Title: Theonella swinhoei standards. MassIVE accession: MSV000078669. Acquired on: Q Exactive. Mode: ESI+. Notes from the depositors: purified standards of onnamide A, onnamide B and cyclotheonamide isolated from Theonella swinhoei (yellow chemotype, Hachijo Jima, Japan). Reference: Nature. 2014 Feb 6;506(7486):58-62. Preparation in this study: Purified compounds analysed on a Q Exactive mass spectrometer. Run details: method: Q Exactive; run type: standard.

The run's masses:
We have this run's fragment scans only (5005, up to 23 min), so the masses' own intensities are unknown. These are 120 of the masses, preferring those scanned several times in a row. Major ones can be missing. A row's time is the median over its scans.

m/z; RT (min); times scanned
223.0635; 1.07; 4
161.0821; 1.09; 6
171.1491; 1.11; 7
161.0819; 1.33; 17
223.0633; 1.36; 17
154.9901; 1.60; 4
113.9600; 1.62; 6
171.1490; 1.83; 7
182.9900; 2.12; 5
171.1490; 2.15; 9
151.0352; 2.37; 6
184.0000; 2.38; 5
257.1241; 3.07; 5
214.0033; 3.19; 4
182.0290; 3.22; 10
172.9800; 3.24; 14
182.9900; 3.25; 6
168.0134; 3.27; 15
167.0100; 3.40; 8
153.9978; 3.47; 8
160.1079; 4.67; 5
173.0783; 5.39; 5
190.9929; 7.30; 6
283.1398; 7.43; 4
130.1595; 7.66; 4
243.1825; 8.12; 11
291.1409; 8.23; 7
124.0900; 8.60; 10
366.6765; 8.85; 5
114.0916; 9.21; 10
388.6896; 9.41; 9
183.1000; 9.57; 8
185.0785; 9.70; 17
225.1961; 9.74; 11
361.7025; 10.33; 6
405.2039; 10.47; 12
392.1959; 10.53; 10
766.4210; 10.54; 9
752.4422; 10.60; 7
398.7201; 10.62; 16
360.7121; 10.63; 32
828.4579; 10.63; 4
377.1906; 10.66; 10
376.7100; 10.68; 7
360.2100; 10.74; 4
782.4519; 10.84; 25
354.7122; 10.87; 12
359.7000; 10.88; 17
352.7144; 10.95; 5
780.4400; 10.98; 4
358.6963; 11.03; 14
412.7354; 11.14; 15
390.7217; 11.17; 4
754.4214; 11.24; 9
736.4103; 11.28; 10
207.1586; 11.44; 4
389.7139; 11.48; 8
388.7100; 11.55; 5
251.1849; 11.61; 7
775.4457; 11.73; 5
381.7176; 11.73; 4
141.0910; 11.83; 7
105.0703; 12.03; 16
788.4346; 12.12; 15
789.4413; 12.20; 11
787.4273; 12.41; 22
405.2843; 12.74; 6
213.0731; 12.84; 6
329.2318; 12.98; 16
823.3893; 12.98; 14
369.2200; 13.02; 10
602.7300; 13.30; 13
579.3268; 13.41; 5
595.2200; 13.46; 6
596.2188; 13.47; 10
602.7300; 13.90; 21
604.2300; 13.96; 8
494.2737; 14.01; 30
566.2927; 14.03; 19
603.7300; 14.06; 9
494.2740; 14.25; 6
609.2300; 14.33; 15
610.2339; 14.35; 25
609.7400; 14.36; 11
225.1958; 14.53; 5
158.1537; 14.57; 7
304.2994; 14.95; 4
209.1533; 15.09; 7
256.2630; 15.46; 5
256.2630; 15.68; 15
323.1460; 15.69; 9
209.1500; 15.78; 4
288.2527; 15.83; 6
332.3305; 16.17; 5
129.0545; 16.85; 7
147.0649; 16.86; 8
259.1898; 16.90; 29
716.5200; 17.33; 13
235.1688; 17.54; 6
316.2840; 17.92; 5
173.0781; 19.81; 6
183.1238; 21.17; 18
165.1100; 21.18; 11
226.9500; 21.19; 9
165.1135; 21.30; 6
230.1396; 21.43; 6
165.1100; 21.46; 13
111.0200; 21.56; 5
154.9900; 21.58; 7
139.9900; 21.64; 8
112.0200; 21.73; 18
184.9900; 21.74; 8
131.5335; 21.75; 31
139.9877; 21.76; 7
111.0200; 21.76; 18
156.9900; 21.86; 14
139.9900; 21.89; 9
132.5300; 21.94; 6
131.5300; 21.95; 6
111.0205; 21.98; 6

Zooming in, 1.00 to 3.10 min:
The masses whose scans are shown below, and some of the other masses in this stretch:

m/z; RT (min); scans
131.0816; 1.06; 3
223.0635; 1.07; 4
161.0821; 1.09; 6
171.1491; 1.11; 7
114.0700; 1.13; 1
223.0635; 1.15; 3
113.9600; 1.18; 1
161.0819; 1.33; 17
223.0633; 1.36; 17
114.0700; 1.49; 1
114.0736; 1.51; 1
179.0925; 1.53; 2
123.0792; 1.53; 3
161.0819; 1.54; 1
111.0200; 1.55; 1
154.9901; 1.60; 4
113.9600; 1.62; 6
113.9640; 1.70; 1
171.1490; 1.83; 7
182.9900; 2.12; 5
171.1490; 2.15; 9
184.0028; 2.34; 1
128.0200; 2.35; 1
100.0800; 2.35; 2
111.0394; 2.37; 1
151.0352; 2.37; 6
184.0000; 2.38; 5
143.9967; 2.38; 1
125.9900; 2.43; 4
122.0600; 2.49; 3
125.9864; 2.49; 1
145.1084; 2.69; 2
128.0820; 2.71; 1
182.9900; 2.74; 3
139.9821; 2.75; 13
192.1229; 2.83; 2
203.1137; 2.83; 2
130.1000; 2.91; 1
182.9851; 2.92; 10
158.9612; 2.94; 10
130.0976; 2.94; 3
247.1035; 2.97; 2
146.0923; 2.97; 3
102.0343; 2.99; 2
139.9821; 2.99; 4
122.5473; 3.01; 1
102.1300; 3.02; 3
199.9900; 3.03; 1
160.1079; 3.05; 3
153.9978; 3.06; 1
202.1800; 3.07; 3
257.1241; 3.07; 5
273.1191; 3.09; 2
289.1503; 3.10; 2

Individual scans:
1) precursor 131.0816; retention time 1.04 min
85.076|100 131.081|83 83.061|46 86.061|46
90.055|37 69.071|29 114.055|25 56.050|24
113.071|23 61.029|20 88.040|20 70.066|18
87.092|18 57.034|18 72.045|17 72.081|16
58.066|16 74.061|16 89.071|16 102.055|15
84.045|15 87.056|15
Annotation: Tentative composition C5H11N2O2+.
Peak assignments:
- 131.081 C5H11N2O2+ (precursor)
- 114.055 C5H8NO2+ (NH3 lost)
- 113.071 C5H9N2O+ (H2O lost)
- 102.055 C4H8NO2+ (CH3N lost)
- 90.055 C3H8NO2+ (C2H3N lost)
- 89.071 C3H9N2O+ (C2H2O lost)
- 88.040 C3H6NO2+ (C2H5N lost)
- 87.092 C4H11N2+ (CO2 lost)
- 87.056 C3H7N2O+ (C2H4O lost)
- 86.061 C4H8NO+ (CH3NO lost)
- 85.076 C4H9N2+ (CH2O2 lost)
- 84.045 C4H6NO+ (CH5NO lost)
- 83.061 C4H7N2+ (CH4O2 lost)
- 74.061 C3H8NO+ (C2H3NO lost)
- 72.081 C4H10N+ (CHNO2 lost)
- 72.045 C3H6NO+ (C2H5NO lost)
- 70.066 C4H8N+ (CH3NO2 lost)
- 61.029 C2H5O2+ (C3H6N2 lost)
- 58.066 C3H8N+ (C2H3NO2 lost)
- 57.034 C3H5O+ (C2H6N2O lost)
- 56.050 C3H6N+ (C2H5NO2 lost)

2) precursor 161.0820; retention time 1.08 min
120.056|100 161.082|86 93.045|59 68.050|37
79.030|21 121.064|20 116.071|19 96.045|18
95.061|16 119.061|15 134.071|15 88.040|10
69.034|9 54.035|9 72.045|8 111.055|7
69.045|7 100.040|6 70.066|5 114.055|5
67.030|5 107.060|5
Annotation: Ion formula C8H9N4+; adduct and structure open.
Peak assignments:
- 161.082 C8H9N4+ (precursor)
- 134.071 C7H8N3+ (HCN lost)
- 121.064 C6H7N3+•
- 120.056 C6H6N3+ (C2H3N lost)
- 119.061 C7H7N2+ (CH2N2 lost)
- 107.060 C6H7N2+ (C2H2N2 lost)
- 95.061 C5H7N2+ (C3H2N2 lost)
- 93.045 C5H5N2+ (C3H4N2 lost)
- 79.030 C4H3N2+ (C4H6N2 lost)
- 69.045 C3H5N2+ (C5H4N2 lost)
- 68.050 C4H6N+ (C4H3N3 lost)
- 67.030 C3H3N2+ (C5H6N2 lost)
- 54.035 C3H4N+ (C5H5N3 lost)

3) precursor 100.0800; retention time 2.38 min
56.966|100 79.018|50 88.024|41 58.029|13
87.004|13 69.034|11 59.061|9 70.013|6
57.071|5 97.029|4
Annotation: No annotation.

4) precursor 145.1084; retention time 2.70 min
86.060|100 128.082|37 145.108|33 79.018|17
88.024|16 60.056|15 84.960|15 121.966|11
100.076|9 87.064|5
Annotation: C5H13N4O+; most likely C5H12N4O as [M+H]+. No structure assigned.
Peak assignments:
- 145.108 C5H13N4O+ (precursor)
- 128.082 C5H10N3O+ (NH3 lost)
- 86.060 C4H8NO+ (CH5N3 lost)
Structure candidates for C5H12N4O [M+H]+, most likely first:
- 4-guanidinobutanamide, NC(=O)CCCN=C(N)N, p=0.47
- 4-(hydrazinylmethylideneamino)butanamide, NN=CNCCCC(N)=O, p=0.06
- N-[3-(diaminomethylideneamino)propyl]formamide, NC(N)=NCCCNC=O, p=0.04
- not listed, p=0.43

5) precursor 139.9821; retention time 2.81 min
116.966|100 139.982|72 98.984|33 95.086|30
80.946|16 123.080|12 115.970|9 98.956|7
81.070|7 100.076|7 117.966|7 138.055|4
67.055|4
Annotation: No annotation.

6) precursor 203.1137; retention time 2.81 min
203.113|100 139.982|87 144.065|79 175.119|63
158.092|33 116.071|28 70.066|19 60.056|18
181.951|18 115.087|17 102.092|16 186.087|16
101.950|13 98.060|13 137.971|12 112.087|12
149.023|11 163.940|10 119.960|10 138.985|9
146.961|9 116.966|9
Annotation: Ion formula C7H15N4O3+; adduct and structure open.
Peak assignments:
- 203.113 C7H15N4O3+ (precursor)
- 186.087 C7H12N3O3+ (NH3 lost)
- 175.119 C6H15N4O2+ (CO lost)
- 158.092 C6H12N3O2+ (CH3NO lost)
- 144.065 C6H10NO3+ (CH5N3 lost)
- 116.071 C5H10NO2+ (C2H5N3O lost)
- 115.087 C5H11N2O+ (C2H4N2O2 lost)
- 112.087 C5H10N3+ (C2H5NO3 lost)
- 102.092 C5H12NO+ (C2H3N3O2 lost)
- 98.060 C5H8NO+ (C2H7N3O2 lost)
- 70.066 C4H8N+ (C3H7N3O3 lost)

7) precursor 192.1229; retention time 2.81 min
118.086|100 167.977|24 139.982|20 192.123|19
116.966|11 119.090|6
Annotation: C8H18NO4+; most likely C8H17NO4 as [M+H]+. No structure assigned.
Peak assignments:
- 192.123 C8H18NO4+ (precursor)
- 118.086 C5H12NO2+ (C3H6O2 lost)
Structure candidates for C8H17NO4 [M+H]+, most likely first:
- methyl 3-[bis(2-hydroxyethyl)amino]propanoate, COC(=O)CCN(CCO)CCO, p=0.39
- 3-[bis(2-hydroxyethyl)amino]-2-methylpropanoic acid, CC(CN(CCO)CCO)C(=O)O, p=0.06
- not listed, p=0.55

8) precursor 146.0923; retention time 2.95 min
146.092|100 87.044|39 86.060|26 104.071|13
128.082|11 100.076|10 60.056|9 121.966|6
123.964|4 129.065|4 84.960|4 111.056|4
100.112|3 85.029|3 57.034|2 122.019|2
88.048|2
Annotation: [M+H]+ of C5H11N3O2. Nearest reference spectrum 4-guanidinobutanoic acid, N=C(N)NCCCC(=O)O; the fit is partial, so an isomer is as likely.
Peak assignments:
- 146.092 C5H12N3O2+ (precursor)
- 128.082 C5H10N3O+ (H2O lost)
- 111.056 C5H7N2O+ (H2O + NH3 lost)
- 104.071 C4H10NO2+ (CH2N2 lost)
- 87.044 C4H7O2+ (CH5N3 lost)
- 86.060 C4H8NO+ (CH4N2O lost)

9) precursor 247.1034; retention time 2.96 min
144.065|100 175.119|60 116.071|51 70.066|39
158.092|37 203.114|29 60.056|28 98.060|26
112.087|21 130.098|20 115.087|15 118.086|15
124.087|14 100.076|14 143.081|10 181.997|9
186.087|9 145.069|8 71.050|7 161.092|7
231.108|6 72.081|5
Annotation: C8H15N4O5+; most likely C8H14N4O5 as [M+H]+. No structure assigned.
Peak assignments:
- 203.114 C7H15N4O3+ (CO2 lost)
- 186.087 C7H12N3O3+ (CH3NO2 lost)
- 175.119 C6H15N4O2+ (C2O3 lost)
- 161.092 C6H13N2O3+ (C2H2N2O2 lost)
- 158.092 C6H12N3O2+ (C2H3NO3 lost)
- 144.065 C6H10NO3+ (C2H5N3O2 lost)
- 143.081 C6H11N2O2+ (C2H4N2O3 lost)
- 130.098 C5H12N3O+ (C3H3NO4 lost)
- 124.087 C6H10N3+ (C2H5NO5 lost)
- 118.086 C5H12NO2+ (C3H3N3O3 lost)
- 116.071 C5H10NO2+ (C3H5N3O3 lost)
- 115.087 C5H11N2O+ (C3H4N2O4 lost)
- 112.087 C5H10N3+ (C3H5NO5 lost)
- 100.076 C5H10NO+ (C3H5N3O4 lost)
- 98.060 C5H8NO+ (C3H7N3O4 lost)
- 72.081 C4H10N+ (C4H5N3O5 lost)
- 71.050 C4H7O+ (C4H8N4O4 lost)
- 70.066 C4H8N+ (C4H7N3O5 lost)
Structure candidates for C8H14N4O5 [M+H]+, most likely first:
- 5-carbamimidamido-2-(oxaloamino)pentanoic acid, N=C(N)NCCCC(NC(=O)C(=O)O)C(=O)O, p=0.41
- not listed, p=0.59

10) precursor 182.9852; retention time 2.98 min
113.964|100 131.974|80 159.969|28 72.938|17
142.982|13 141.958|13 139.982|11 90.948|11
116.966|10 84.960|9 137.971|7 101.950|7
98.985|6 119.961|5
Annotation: Likely inorganic or metal-containing ion.

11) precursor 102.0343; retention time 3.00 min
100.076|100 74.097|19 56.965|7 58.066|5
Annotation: Not annotated.

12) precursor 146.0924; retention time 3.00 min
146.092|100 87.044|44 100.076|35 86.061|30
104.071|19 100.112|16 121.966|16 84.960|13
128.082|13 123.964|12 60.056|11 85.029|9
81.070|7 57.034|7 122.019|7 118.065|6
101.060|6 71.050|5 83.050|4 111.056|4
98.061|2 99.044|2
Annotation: C5H12N3O2+; most likely C5H11N3O2 as [M+H]+. No structure assigned. Class: Carboxylic acids and derivatives. This scan alone may not settle the call.
Peak assignments:
- 146.092 C5H12N3O2+ (precursor)
- 128.082 C5H10N3O+ (H2O lost)
- 111.056 C5H7N2O+ (H2O + NH3 lost)
- 104.071 C4H10NO2+ (CH2N2 lost)
- 87.044 C4H7O2+ (CH5N3 lost)
- 86.061 C4H8NO+ (CH4N2O lost)
- 85.029 C4H5O2+ (CH7N3 lost)
- 71.050 C4H7O+ (CH5N3O lost)
- 57.034 C3H5O+ (C2H7N3O lost)
Structure candidates for C5H11N3O2 [M+H]+, most likely first:
- 4-guanidinobutanoic acid, NC(N)=NCCCC(=O)O, p=0.25
- 4-(hydrazinylmethylideneamino)butanoic acid, NN=CNCCCC(=O)O, p=0.15
- not listed, p=0.60

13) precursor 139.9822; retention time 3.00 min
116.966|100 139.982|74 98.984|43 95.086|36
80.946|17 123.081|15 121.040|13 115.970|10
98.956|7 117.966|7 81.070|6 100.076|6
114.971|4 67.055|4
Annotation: No confident match or formula.

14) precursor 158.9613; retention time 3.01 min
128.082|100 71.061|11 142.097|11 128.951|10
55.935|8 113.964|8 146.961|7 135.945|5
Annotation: Likely salt cluster ion. This scan alone may not settle the call.

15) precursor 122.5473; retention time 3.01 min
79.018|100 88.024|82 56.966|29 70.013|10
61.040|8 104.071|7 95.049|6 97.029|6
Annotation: Not annotated.

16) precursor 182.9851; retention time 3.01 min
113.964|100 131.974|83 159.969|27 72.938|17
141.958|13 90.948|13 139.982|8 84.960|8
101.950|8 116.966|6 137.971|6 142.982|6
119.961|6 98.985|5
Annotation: Likely inorganic or metal-containing ion.

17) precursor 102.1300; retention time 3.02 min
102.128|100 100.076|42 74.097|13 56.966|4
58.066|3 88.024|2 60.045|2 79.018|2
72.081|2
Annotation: Low-mass fragments fit 74.097 C4H12N+, 58.066 C3H8N+.

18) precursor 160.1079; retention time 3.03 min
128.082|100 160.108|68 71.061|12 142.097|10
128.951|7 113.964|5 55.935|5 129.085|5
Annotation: C6H14N3O2+; most likely C6H13N3O2 as [M+H]+. No structure assigned.
Peak assignments:
- 160.108 C6H14N3O2+ (precursor)
- 142.097 C6H12N3O+ (H2O lost)
- 128.082 C5H10N3O+ (CH4O lost)
- 71.061 C3H7N2+ (C3H7NO2 lost)

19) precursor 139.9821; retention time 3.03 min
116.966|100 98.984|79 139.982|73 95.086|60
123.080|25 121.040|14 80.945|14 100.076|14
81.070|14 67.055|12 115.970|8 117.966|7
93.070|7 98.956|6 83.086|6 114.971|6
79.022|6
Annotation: Not annotated.

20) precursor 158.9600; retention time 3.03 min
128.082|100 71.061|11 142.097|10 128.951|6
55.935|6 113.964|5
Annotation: Likely inorganic or metal-containing ion. This scan alone may not settle the call.

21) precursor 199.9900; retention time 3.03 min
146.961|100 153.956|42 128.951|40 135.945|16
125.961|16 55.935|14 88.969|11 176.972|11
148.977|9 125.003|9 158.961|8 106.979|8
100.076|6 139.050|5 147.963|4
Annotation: Likely inorganic or metal-containing ion.

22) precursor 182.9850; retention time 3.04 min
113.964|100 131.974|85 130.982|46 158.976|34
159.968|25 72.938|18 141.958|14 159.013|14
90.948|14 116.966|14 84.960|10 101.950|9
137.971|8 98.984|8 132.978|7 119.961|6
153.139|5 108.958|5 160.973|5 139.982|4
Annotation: Likely inorganic or metal-containing ion.

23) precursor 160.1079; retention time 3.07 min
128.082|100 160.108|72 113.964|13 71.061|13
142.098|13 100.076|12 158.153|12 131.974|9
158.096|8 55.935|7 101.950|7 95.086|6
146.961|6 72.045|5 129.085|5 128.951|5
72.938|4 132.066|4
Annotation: C6H14N3O2+; most likely C6H13N3O2 as [M+H]+. No structure assigned.
Peak assignments:
- 160.108 C6H14N3O2+ (precursor)
- 142.098 C6H12N3O+ (H2O lost)
- 128.082 C5H10N3O+ (CH4O lost)
- 100.076 C5H10NO+ (CH4N2O lost)
- 72.045 C3H6NO+ (C3H8N2O lost)
- 71.061 C3H7N2+ (C3H7NO2 lost)

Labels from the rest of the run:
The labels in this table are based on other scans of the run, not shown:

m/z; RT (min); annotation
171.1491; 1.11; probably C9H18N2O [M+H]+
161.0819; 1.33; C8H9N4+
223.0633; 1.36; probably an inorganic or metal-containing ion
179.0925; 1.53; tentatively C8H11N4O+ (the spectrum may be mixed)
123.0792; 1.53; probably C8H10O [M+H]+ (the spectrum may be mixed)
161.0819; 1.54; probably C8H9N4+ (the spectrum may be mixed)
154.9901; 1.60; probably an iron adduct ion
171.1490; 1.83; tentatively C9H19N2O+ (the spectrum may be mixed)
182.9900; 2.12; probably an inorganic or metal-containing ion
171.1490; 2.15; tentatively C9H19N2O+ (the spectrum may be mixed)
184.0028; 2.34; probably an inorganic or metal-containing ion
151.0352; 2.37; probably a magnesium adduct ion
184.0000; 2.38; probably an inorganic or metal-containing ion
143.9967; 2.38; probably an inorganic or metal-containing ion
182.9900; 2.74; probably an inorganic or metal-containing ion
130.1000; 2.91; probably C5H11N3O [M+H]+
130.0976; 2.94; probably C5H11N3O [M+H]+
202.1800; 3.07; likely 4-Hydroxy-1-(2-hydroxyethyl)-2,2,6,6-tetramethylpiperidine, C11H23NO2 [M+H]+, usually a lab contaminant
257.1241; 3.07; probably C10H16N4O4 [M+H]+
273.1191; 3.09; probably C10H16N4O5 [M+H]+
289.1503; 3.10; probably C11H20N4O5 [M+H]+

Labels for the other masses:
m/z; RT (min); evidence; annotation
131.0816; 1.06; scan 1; tentatively C5H11N2O2+
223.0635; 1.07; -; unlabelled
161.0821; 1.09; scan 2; C8H9N4+
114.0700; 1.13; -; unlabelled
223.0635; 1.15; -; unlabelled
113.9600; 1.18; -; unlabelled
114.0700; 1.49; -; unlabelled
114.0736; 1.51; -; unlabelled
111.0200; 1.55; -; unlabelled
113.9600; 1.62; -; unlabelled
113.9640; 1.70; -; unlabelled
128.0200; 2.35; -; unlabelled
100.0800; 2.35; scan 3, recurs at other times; unlabelled (perhaps background, or a peak's tail)
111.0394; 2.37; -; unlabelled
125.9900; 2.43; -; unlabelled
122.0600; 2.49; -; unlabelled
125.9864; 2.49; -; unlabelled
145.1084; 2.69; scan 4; probably C5H12N4O [M+H]+
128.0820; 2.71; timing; probably [M+H-NH3]+ of the molecule that gives 145.1084 (C5H12N4O)
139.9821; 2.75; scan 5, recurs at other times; unlabelled (perhaps background, or a peak's tail)
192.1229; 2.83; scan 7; probably C8H17NO4 [M+H]+
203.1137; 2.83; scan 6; C7H15N4O3+
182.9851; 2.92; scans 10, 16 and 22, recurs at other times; probably an inorganic or metal-containing ion (perhaps background, or a peak's tail)
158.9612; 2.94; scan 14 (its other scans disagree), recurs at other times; probably a salt cluster ion (perhaps background, or a peak's tail)
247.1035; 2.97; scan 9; probably C8H14N4O5 [M+H]+
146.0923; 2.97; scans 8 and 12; tentatively 4-guanidinobutanoic acid or an isomer, C5H11N3O2 [M+H]+
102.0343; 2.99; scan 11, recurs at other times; unlabelled (perhaps background, or a peak's tail)
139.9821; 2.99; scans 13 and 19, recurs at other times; unlabelled (perhaps background, or a peak's tail)
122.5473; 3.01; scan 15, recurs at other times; unlabelled (perhaps background, or a peak's tail)
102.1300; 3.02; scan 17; unlabelled
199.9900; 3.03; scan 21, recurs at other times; probably an inorganic or metal-containing ion (perhaps background, or a peak's tail)
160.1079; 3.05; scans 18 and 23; probably C6H13N3O2 [M+H]+
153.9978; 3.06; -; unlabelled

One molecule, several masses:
- At 2.69 min, 2 masses probably come from one molecule, C5H12N4O: 145.1084 [M+H]+ and 128.0820 [M+H-NH3]+.